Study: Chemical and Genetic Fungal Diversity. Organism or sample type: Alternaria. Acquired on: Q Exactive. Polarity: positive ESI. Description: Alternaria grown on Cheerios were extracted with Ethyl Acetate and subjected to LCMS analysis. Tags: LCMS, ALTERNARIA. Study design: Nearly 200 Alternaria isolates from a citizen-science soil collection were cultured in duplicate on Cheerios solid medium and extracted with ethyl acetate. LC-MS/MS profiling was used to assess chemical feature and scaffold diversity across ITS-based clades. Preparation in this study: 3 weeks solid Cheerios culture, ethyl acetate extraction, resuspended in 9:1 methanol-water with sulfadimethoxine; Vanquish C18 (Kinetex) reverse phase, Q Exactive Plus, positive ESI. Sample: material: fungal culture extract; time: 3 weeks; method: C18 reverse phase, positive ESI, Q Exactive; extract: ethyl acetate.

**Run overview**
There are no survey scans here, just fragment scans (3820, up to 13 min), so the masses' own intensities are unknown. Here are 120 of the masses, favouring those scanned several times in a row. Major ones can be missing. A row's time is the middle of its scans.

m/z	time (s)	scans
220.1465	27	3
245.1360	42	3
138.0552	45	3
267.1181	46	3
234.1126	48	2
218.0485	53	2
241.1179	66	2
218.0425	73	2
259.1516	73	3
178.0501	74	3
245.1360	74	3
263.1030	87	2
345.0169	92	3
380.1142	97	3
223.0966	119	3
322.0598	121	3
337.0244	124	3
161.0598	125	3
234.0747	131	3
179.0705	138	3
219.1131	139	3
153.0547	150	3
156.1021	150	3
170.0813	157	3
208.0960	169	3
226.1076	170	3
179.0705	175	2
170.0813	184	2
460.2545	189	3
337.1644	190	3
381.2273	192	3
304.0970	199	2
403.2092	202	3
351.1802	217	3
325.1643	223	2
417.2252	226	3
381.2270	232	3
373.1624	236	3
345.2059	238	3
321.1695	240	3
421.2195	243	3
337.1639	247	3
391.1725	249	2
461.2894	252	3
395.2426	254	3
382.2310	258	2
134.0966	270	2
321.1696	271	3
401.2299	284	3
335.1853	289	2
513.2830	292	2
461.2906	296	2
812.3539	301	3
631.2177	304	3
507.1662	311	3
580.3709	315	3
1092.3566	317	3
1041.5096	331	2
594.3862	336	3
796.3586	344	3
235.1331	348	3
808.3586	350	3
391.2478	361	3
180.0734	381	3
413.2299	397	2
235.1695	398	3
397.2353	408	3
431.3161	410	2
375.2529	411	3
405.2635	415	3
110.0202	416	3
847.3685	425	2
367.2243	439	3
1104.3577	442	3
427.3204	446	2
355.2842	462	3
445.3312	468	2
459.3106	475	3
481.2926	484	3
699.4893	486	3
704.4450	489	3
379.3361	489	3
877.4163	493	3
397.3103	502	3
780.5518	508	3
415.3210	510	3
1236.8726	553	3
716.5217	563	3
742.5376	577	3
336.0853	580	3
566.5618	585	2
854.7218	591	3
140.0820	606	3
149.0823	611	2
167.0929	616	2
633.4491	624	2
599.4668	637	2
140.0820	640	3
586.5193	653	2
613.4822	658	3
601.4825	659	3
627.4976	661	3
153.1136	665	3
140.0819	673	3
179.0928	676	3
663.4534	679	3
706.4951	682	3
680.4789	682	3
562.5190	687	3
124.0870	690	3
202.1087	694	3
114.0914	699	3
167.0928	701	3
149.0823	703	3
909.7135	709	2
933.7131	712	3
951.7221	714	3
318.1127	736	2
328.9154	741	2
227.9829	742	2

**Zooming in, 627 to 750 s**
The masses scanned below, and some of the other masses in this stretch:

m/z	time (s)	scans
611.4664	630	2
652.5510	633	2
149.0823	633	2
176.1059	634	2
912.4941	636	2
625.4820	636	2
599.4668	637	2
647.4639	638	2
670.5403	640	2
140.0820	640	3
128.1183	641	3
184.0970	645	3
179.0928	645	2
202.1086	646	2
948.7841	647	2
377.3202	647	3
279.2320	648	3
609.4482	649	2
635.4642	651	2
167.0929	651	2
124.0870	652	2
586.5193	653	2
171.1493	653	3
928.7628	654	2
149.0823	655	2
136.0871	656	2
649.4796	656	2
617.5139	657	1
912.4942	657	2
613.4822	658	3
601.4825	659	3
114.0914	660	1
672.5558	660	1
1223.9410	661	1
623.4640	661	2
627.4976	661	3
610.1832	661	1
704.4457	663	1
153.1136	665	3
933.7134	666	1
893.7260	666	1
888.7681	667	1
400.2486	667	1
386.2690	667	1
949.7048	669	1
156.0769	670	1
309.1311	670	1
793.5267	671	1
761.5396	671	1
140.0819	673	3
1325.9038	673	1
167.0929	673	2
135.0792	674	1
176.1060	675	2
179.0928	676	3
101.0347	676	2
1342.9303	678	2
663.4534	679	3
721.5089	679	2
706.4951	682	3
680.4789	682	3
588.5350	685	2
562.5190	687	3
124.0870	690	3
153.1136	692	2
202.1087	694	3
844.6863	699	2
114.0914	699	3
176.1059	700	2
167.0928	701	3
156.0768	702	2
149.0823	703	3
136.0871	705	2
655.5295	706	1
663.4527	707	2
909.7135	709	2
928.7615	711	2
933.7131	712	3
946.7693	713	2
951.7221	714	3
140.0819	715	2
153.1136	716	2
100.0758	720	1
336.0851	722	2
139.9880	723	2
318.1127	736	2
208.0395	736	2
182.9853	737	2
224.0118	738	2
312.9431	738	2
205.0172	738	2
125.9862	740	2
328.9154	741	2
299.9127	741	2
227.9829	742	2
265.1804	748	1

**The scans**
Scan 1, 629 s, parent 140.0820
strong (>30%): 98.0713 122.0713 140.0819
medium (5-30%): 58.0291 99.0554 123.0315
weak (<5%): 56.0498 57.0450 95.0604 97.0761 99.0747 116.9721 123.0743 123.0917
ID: The ion is C6H10N3O+.
Peaks:
- 58.0291 C2H4NO+ loss of C4H6N2
- 98.0713 C4H8N3+ loss of C2H2O
- 99.0554 C4H7N2O+ loss of C2H3N
- 122.0713 C6H8N3+ loss of H2O
- 140.0819 C6H10N3O+ (precursor)

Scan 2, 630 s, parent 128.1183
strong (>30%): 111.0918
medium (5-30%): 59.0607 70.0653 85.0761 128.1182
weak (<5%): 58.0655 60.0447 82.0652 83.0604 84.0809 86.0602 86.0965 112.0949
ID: The ion is C6H14N3+.
Chance of each structure for C6H13N3 [M+H]+:
- 2-(2-methyl-4,5-dihydroimidazol-1-yl)ethanamine, CC1=NCCN1CCN: 0.10
- none of these: 0.90
Peaks:
- 59.0607 C2H7N2+ loss of C4H7N
- 70.0653 C4H8N+ loss of C2H6N2
- 85.0761 C4H9N2+ loss of C2H5N
- 111.0918 C6H11N2+ loss of NH3
- 128.1182 C6H14N3+ (precursor)

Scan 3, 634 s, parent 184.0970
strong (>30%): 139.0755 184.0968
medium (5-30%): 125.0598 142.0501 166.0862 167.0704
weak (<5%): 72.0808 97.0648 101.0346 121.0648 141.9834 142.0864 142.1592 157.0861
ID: The ion is C9H14NO3+.
Chance of each structure for C9H13NO3 [M+H]+:
- 3-Aipta, CC(=O)C1=C(O)C(C(C)C)NC1=O: 0.10
- none of these: 0.90
Peaks:
- 72.0808 C4H10N+
- 97.0648 C6H9O+ loss of C3H5NO2
- 121.0648 C8H9O+ loss of CH5NO2
- 125.0598 C7H9O2+ loss of C2H5NO
- 139.0755 C8H11O2+ loss of CH3NO
- 142.0501 C6H8NO3+ loss of C3H6
- 142.0864 C7H12NO2+ loss of C2H2O
- 157.0861 C8H13O3+ loss of HCN
- 166.0862 C9H12NO2+ loss of H2O
- 167.0704 C9H11O3+ loss of NH3
- 184.0968 C9H14NO3+ (precursor)

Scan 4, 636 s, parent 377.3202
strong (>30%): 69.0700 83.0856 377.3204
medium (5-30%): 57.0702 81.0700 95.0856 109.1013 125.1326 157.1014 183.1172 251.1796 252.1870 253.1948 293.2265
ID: The ion is C28H41+. Class: Steroids and steroid derivatives.
Peaks:
- 57.0702 C4H9+
- 69.0700 C5H9+
- 81.0700 C6H9+
- 83.0856 C6H11+
- 95.0856 C7H11+
- 109.1013 C8H13+
- 125.1326 C9H17+
- 157.1014 C12H13+
- 183.1172 C14H15+
- 251.1796 C19H23+
- 252.1870 C19H24+•
- 253.1948 C19H25+
- 293.2265 C22H29+ loss of C6H12
- 377.3204 C28H41+ (precursor)

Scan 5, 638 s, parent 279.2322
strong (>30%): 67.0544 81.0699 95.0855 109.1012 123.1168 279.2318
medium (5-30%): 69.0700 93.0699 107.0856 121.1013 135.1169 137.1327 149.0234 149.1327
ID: The ion is C18H31O2+. Class: Fatty Acyls. Possibly formed in the source.
Peaks:
- 67.0544 C5H7+
- 69.0700 C5H9+
- 81.0699 C6H9+
- 93.0699 C7H9+
- 95.0855 C7H11+
- 107.0856 C8H11+
- 109.1012 C8H13+
- 121.1013 C9H13+
- 123.1168 C9H15+
- 135.1169 C10H15+
- 137.1327 C10H17+
- 149.1327 C11H17+
- 279.2318 C18H31O2+ (precursor)

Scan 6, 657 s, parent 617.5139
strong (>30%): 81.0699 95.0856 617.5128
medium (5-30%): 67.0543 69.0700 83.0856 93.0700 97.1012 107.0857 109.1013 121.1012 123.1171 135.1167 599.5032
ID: Ion formula probably C39H69O5+.
Peaks:
- 67.0543 C5H7+
- 69.0700 C5H9+
- 81.0699 C6H9+
- 83.0856 C6H11+
- 93.0700 C7H9+
- 95.0856 C7H11+
- 97.1012 C7H13+
- 107.0857 C8H11+
- 109.1013 C8H13+
- 121.1012 C9H13+
- 123.1171 C9H15+
- 135.1167 C10H15+
- 599.5032 C39H67O4+ loss of H2O
- 617.5128 C39H69O5+ (precursor)

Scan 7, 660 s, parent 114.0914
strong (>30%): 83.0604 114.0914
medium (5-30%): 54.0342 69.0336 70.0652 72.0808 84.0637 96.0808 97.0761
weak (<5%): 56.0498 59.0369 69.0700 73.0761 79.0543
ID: C6H12NO+; most likely C6H11NO as [M+H]+. No structure assigned.

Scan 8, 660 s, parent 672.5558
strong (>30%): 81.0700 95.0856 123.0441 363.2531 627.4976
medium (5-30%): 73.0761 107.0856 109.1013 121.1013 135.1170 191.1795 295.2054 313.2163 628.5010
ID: Ion formula probably C42H74NO5+.
Peaks:
- 81.0700 C6H9+
- 95.0856 C7H11+
- 107.0856 C8H11+
- 109.1013 C8H13+
- 121.1013 C9H13+
- 123.0441 C7H7O2+
- 135.1170 C10H15+
- 191.1795 C14H23+
- 295.2054 C21H27O+
- 313.2163 C21H29O2+
- 363.2531 C22H35O4+
- 627.4976 C40H67O5+ loss of C2H7N

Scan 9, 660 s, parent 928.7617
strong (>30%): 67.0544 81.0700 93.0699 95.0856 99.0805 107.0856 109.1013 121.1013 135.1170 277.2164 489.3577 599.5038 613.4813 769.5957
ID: Ion formula probably C57H102NO8+.
Peaks:
- 67.0544 C5H7+
- 81.0700 C6H9+
- 93.0699 C7H9+
- 95.0856 C7H11+
- 99.0805 C6H11O+
- 107.0856 C8H11+
- 109.1013 C8H13+
- 121.1013 C9H13+
- 135.1170 C10H15+
- 277.2164 C18H29O2+
- 489.3577 C30H49O5+
- 599.5038 C39H67O4+
- 613.4813 C39H65O5+
- 769.5957 C48H81O7+

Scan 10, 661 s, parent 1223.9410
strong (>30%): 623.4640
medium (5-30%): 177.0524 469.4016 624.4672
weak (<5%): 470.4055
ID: Ion formula probably C76H128NaO10+. This ion alone may not settle the call. Much of the strong signal is not assigned to this ion.

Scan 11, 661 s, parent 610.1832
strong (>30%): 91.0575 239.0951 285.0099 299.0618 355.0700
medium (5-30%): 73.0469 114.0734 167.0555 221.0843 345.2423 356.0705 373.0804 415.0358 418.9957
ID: Reads as siloxane background ion.

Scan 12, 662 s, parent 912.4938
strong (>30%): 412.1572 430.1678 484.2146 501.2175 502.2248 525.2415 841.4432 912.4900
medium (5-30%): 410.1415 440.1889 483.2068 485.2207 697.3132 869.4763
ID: Not annotated.

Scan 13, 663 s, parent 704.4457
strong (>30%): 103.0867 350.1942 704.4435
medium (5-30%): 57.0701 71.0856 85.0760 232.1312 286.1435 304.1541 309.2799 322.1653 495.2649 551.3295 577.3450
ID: Tentatively Enniatin a, CCCCC1C(=O)OC(C(C)C)C(=O)N(C)C(C(C)CC)C(=O)OC(C(C)C)C(=O)N(C)C(CCCC)C(=O)OC(C(C)C)C(=O)N1C or a related isomer (C36H63N3O9, [M+Na]+). Class: Peptidomimetics.
Chance of each structure for C36H63N3O9 [M+Na]+:
- Enniatin A, CCC(C)C1C(=O)OC(C(C)C)C(=O)N(C)C(C(C)CC)C(=O)OC(C(C)C)C(=O)N(C)C(C(C)CC)C(=O)OC(C(C)C)C(=O)N1C: 0.23
- Enniatin C, CC(C)CC1C(=O)OC(C(C)C)C(=O)N(C)C(CC(C)C)C(=O)OC(C(C)C)C(=O)N(C)C(CC(C)C)C(=O)OC(C(C)C)C(=O)N1C: 0.04
- none of these: 0.73
Peaks:
- 57.0701 C4H9+
- 71.0856 C5H11+
- 85.0760 C4H9N2+
- 103.0867 C4H11N2O+
- 232.1312 C12H19NNaO2+
- 286.1435 C17H20NO3+
- 304.1541 C17H22NO4+
- 309.2799 C20H37O2+
- 322.1653 C17H24NO5+
- 350.1942 C17H29NNaO5+
- 551.3295 C27H48N2NaO8+
- 577.3450 C29H50N2NaO8+
- 704.4435 C36H63N3NaO9+ (precursor)

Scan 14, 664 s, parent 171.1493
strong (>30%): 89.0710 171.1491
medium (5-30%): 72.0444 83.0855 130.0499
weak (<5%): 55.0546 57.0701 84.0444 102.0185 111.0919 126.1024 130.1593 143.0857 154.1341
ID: C9H19N2O+; most likely C9H18N2O as [M+H]+. No structure assigned.
Chance of each structure for C9H18N2O [M+H]+:
- 3-Cyclohexyl-1,1-dimethylurea, CN(C)C(=O)NC1CCCCC1: 0.24
- none of these: 0.76
Peaks:
- 55.0546 C4H7+
- 72.0444 C3H6NO+ loss of C6H13N
- 83.0855 C6H11+ loss of C3H8N2O
- 84.0444 C4H6NO+ loss of C5H13N
- 89.0710 C3H9N2O+ loss of C6H10
- 171.1491 C9H19N2O+ (precursor)

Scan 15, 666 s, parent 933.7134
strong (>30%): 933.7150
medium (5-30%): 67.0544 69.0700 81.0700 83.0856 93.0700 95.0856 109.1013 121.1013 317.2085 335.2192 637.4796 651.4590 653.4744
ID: Ion formula probably C57H98NaO8+.
Peaks:
- 67.0544 C5H7+
- 69.0700 C5H9+
- 81.0700 C6H9+
- 83.0856 C6H11+
- 93.0700 C7H9+
- 95.0856 C7H11+
- 109.1013 C8H13+
- 121.1013 C9H13+
- 317.2085 C18H30NaO3+
- 335.2192 C18H32NaO4+
- 637.4796 C39H66NaO5+
- 651.4590 C39H64NaO6+
- 653.4744 C39H66NaO6+
- 933.7150 C57H98NaO8+ (precursor)

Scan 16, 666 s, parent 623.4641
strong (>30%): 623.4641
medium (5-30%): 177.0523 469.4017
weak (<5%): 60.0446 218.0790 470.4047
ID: Ion formula probably C38H64NaO5+. This ion alone may not settle the call.
Peaks:
- 177.0523 C8H10NaO3+
- 469.4017 C30H54NaO2+
- 623.4641 C38H64NaO5+ (precursor)

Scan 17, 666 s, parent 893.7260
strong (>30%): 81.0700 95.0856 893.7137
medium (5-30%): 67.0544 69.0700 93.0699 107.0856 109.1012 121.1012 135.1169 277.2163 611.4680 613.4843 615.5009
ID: Ion formula probably C55H98NaO7+.
Peaks:
- 67.0544 C5H7+
- 69.0700 C5H9+
- 81.0700 C6H9+
- 93.0699 C7H9+
- 95.0856 C7H11+
- 107.0856 C8H11+
- 109.1012 C8H13+
- 121.1012 C9H13+
- 135.1169 C10H15+
- 277.2163 C18H29O2+
- 611.4680 C39H63O5+
- 613.4843 C39H65O5+
- 615.5009 C39H67O5+
- 893.7137 C55H98NaO7+ (precursor)

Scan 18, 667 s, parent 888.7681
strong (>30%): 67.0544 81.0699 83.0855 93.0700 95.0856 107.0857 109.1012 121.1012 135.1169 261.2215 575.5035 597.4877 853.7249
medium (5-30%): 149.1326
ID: Ion formula probably C55H102NO7+.
Peaks:
- 67.0544 C5H7+
- 81.0699 C6H9+
- 83.0855 C6H11+
- 93.0700 C7H9+
- 95.0856 C7H11+
- 107.0857 C8H11+
- 109.1012 C8H13+
- 121.1012 C9H13+
- 135.1169 C10H15+
- 149.1326 C11H17+
- 261.2215 C18H29O+
- 575.5035 C37H67O4+

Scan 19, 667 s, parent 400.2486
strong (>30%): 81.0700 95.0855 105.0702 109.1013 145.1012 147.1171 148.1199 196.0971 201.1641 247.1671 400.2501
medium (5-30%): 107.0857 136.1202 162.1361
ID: C24H34NO4+; most likely C24H33NO4 as [M+H]+. No structure assigned.
Chance of each structure for C24H33NO4 [M+H]+:
- CC=CC=CC1C=CC2CC(C)CCC2C1(C)C(O)=C1C(=O)C(CO)N(C)C1=O: 0.20
- Altersetin, CC=CC=CC1C=CC2CC(C)CCC2C1(C)C(O)=C1C(=O)NC(C(C)O)C1=O: 0.17
- none of these: 0.63
Peaks:
- 81.0700 C6H9+
- 95.0855 C7H11+
- 105.0702 C8H9+
- 107.0857 C8H11+
- 109.1013 C8H13+
- 145.1012 C11H13+
- 147.1171 C11H15+
- 196.0971 C10H14NO3+
- 201.1641 C15H21+
- 400.2501 C24H34NO4+ (precursor)

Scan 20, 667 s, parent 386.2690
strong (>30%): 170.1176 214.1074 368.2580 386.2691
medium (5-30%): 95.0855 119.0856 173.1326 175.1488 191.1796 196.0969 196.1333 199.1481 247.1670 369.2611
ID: C24H36NO3+; most likely C24H35NO3 as [M+H]+. No structure assigned.
Peaks:
- 95.0855 C7H11+
- 119.0856 C9H11+
- 170.1176 C9H16NO2+
- 173.1326 C13H17+
- 175.1488 C13H19+
- 191.1796 C14H23+
- 196.0969 C10H14NO3+
- 196.1333 C11H18NO2+
- 199.1481 C15H19+
- 368.2580 C24H34NO2+ loss of H2O
- 386.2691 C24H36NO3+ (precursor)

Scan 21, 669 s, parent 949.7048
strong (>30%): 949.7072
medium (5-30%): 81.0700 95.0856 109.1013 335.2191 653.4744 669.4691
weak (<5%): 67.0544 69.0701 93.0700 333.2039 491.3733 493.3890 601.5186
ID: By mass alone: 109.1013 C8H13+, 95.0856 C7H11+, 93.0700 C7H9+, 81.0700 C6H9+, 69.0701 C5H9+, 67.0544 C5H7+.

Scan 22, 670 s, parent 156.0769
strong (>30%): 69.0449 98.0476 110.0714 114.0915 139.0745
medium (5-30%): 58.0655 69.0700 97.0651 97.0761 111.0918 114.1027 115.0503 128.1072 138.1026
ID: The ion is C6H10N3O2+.
Peaks:
- 58.0655 C3H8N+ loss of C3H2N2O2
- 69.0449 C3H5N2+ loss of C3H5NO2
- 69.0700 C5H9+ loss of CHN3O2
- 97.0761 C5H9N2+ loss of CHNO2
- 110.0714 C5H8N3+ loss of CH2O2
- 115.0503 C4H7N2O2+ loss of C2H3N
- 139.0745 C6H9N3O+•

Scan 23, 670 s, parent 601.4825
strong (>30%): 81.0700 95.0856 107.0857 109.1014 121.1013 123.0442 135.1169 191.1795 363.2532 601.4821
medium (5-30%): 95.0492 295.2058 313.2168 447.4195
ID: Ion formula probably C38H65O5+.
Peaks:
- 81.0700 C6H9+
- 95.0492 C6H7O+
- 95.0856 C7H11+
- 107.0857 C8H11+
- 109.1014 C8H13+
- 121.1013 C9H13+
- 123.0442 C7H7O2+
- 135.1169 C10H15+
- 191.1795 C14H23+
- 295.2058 C21H27O+
- 313.2168 C21H29O2+
- 363.2532 C22H35O4+
- 447.4195 C30H55O2+
- 601.4821 C38H65O5+ (precursor)

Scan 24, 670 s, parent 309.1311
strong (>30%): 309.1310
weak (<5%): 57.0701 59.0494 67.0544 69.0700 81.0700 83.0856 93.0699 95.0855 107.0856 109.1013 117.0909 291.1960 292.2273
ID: C14H22NaO6+; most likely C14H22O6 as [M+Na]+. No structure assigned.
Peaks:
- 57.0701 C4H9+
- 59.0494 C3H7O+
- 67.0544 C5H7+
- 69.0700 C5H9+
- 81.0700 C6H9+
- 83.0856 C6H11+
- 93.0699 C7H9+
- 95.0855 C7H11+
- 107.0856 C8H11+
- 109.1013 C8H13+
- 117.0909 C6H13O2+
- 309.1310 C14H22NaO6+ (precursor)

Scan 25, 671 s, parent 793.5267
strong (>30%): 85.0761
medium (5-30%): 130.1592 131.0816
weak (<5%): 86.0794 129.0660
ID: By mass alone: 131.0816 C5H11N2O2+, 130.1592 C8H20N+, 85.0761 C4H9N2+.

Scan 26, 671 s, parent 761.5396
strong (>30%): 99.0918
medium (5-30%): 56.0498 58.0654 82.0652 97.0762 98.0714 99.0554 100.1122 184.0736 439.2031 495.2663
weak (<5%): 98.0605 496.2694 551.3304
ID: By mass alone: 100.1122 C6H14N+, 99.0918 C5H11N2+, 99.0554 C4H7N2O+, 98.0714 C4H8N3+, 97.0762 C5H9N2+, 82.0652 C5H8N+, 58.0654 C3H8N+, 56.0498 C3H6N+.

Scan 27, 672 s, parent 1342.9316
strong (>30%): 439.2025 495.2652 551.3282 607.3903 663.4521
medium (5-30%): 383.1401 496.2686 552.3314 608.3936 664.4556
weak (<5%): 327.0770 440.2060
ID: Ion formula probably C84H130NO8P2+. This ion alone may not settle the call.

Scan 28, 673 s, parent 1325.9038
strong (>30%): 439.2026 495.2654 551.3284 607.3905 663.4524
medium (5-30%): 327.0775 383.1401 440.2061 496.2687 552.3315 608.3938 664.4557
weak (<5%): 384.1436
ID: Likely Tris(2,4-di-tert-butylphenyl)phosphate, CC(C)(C)c1ccc(OP(=O)(Oc2ccc(C(C)(C)C)cc2C(C)(C)C)Oc2ccc(C(C)(C)C)cc2C(C)(C)C)c(C(C)(C)C)c1 (C42H63O4P, [2M+H]+). Class: Organic phosphoric acids and derivatives. This ion alone may not settle the call.
Peaks:
- 327.0775 C18H16O4P+
- 383.1401 C22H24O4P+

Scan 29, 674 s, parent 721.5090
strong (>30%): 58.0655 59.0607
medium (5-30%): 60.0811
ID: By mass alone: 60.0811 C3H10N+, 59.0607 C2H7N2+, 58.0655 C3H8N+. Candidate ion formulas, none certain: C51H65N2O+ 0.08.

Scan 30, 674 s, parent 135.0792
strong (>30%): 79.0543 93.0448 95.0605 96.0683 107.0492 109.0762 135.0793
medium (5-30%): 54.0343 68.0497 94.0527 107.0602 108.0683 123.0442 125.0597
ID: Neutral losses: HCN to 108.0683. By mass alone: 107.0602 C6H7N2+, 107.0492 C7H7O+, 95.0605 C5H7N2+, 93.0448 C5H5N2+, 79.0543 C6H7+, 68.0497 C4H6N+.

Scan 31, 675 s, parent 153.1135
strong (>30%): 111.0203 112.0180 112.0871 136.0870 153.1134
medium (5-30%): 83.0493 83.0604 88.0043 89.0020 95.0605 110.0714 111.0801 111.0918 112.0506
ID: The ion is C7H13N4+.

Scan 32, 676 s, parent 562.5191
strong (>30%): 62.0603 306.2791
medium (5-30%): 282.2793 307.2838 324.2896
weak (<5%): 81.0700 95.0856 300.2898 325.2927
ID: C36H68NO3+; most likely C36H67NO3 as [M+H]+. No structure assigned. Class: Fatty Acyls.
Chance of each structure for C36H67NO3 [M+H]+:
- CCCCCC=CCC=CCCCCCCCC(=O)NCCOC(=O)CCCCCCCCCCCCCCC (in silico): 0.15
- N-hexadecanoyl-N-(2-hydroxyethyl)octadeca-9,12-dienamide, CCCCCC=CCC=CCCCCCCCC(=O)N(CCO)C(=O)CCCCCCCCCCCCCCC: 0.07
- 2-(hexadecanoylamino)ethyl (9Z,12Z)-octadeca-9,12-dienoate, CCCCCC=CCC=CCCCCCCCC(=O)OCCNC(=O)CCCCCCCCCCCCCCC: 0.06
- none of these: 0.72
Peaks:
- 62.0603 C2H8NO+
- 282.2793 C18H36NO+
- 306.2791 C20H36NO+
- 324.2896 C20H38NO2+

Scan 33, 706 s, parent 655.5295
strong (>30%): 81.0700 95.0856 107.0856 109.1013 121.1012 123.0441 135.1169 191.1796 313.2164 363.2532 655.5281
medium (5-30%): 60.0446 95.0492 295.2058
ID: By mass alone: 135.1169 C10H15+, 123.0441 C7H7O2+, 121.1012 C9H13+, 109.1013 C8H13+, 107.0856 C8H11+, 95.0856 C7H11+, 95.0492 C6H7O+, 81.0700 C6H9+, 60.0446 C2H6NO+.

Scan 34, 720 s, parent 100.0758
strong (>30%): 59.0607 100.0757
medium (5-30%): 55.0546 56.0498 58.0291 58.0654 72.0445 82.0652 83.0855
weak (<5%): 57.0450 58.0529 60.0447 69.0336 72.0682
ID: The ion is C5H10NO+.
Peaks:
- 55.0546 C4H7+ loss of CH3NO
- 56.0498 C3H6N+ loss of C2H4O
- 58.0291 C2H4NO+ loss of C3H6
- 58.0654 C3H8N+ loss of C2H2O
- 60.0447 C2H6NO+ loss of C3H4
- 69.0336 C4H5O+ loss of CH5N
- 72.0445 C3H6NO+ loss of C2H4
- 82.0652 C5H8N+ loss of H2O
- 100.0757 C5H10NO+ (precursor)

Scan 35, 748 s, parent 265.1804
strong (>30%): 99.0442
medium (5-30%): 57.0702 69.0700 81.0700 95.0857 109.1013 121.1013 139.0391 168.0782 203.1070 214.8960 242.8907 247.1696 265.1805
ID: Ion formula probably C16H25O3+.
Peaks:
- 57.0702 C4H9+
- 69.0700 C5H9+
- 81.0700 C6H9+
- 95.0857 C7H11+
- 99.0442 C5H7O2+
- 109.1013 C8H13+
- 121.1013 C9H13+
- 139.0391 C7H7O3+
- 168.0782 C9H12O3+•
- 203.1070 C13H15O2+
- 247.1696 C16H23O2+ loss of H2O
- 265.1805 C16H25O3+ (precursor)

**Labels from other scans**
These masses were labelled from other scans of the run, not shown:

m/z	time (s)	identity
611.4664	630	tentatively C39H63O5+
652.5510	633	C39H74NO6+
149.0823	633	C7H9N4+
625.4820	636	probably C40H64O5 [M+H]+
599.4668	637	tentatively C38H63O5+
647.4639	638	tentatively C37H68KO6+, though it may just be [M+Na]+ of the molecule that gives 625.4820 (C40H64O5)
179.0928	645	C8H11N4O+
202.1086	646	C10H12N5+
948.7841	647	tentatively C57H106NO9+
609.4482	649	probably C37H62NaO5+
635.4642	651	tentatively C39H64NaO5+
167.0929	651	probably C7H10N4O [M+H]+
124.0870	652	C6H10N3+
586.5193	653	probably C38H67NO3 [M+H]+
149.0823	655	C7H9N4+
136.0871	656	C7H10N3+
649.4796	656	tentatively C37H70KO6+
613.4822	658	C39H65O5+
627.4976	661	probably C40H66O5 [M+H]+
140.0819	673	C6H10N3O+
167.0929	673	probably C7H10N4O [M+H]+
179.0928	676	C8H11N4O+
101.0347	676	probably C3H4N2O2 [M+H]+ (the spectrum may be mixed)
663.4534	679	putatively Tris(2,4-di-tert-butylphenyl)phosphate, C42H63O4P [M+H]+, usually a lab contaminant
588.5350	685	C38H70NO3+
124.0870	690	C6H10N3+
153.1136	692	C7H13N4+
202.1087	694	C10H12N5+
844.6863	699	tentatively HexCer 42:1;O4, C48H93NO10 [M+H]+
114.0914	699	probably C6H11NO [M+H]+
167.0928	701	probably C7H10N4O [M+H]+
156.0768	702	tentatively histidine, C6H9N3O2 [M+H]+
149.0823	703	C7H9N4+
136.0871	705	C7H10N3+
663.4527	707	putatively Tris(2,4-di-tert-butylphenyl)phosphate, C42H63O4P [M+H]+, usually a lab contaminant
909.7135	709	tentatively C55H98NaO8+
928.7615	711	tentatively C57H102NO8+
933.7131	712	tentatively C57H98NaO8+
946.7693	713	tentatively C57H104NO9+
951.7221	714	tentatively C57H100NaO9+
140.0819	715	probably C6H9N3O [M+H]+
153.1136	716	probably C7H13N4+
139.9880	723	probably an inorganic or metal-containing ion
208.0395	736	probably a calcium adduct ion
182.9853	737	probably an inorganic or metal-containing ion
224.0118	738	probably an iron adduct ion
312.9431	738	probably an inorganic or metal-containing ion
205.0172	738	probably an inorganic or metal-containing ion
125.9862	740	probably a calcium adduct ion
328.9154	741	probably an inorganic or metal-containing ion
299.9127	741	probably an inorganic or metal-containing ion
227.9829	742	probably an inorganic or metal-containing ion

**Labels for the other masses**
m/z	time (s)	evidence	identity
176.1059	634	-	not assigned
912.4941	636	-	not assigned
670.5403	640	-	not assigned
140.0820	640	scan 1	C6H10N3O+
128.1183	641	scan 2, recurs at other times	C6H14N3+ (perhaps background, or a peak's tail)
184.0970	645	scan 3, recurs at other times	C9H14NO3+ (perhaps background, or a peak's tail)
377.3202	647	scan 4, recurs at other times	C28H41+ (perhaps background, or a peak's tail)
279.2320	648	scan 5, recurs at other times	C18H31O2+ (perhaps background, or a peak's tail)
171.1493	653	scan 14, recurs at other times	probably C9H18N2O [M+H]+ (perhaps background, or a peak's tail)
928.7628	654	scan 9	tentatively C57H102NO8+
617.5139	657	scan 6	tentatively C39H69O5+
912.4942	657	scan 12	not assigned
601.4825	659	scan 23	tentatively C38H65O5+
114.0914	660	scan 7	probably C6H11NO [M+H]+
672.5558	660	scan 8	tentatively C42H74NO5+
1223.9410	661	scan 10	tentatively C76H128NaO10+ (the spectrum may be mixed)
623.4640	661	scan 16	tentatively C38H64NaO5+
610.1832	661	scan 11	probably a siloxane background ion
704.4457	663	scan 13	tentatively Enniatin a or an isomer, C36H63N3O9 [M+Na]+
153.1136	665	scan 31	probably C7H13N4+
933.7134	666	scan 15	tentatively C57H98NaO8+
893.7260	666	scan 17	tentatively C55H98NaO7+
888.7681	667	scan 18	tentatively C55H102NO7+
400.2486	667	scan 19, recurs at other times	probably C24H33NO4 [M+H]+ (perhaps background, or a peak's tail)
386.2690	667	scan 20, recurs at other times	probably C24H35NO3 [M+H]+ (perhaps background, or a peak's tail)
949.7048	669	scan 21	not assigned
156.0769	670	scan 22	C6H10N3O2+
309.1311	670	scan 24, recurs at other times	probably C14H22O6 [M+Na]+ (perhaps background, or a peak's tail)
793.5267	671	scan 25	not assigned
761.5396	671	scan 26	not assigned
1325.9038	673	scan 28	likely Tris(2,4-di-tert-butylphenyl)phosphate, C42H63O4P [2M+H]+, usually a lab contaminant
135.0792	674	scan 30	not assigned
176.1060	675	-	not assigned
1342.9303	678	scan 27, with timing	probably [2M+NH4]+ of the molecule that gives 663.4534 (putatively Tris(2,4-di-tert-butylphenyl)phosphate), usually a lab contaminant
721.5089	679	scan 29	not assigned
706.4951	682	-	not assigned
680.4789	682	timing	probably [M+NH4]+ of the molecule that gives 663.4534 (putatively Tris(2,4-di-tert-butylphenyl)phosphate), usually a lab contaminant
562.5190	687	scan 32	probably C36H67NO3 [M+H]+
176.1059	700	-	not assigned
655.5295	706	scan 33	not assigned
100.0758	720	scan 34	C5H10NO+
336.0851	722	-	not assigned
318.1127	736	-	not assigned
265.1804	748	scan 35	tentatively C16H25O3+

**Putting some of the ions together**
- At 679 s, 3 masses probably come from one molecule, putatively Tris(2,4-di-tert-butylphenyl)phosphate (C42H63O4P), usually a lab contaminant: 663.4534 [M+H]+, 680.4789 [M+NH4]+ and 1342.9303 [2M+NH4]+.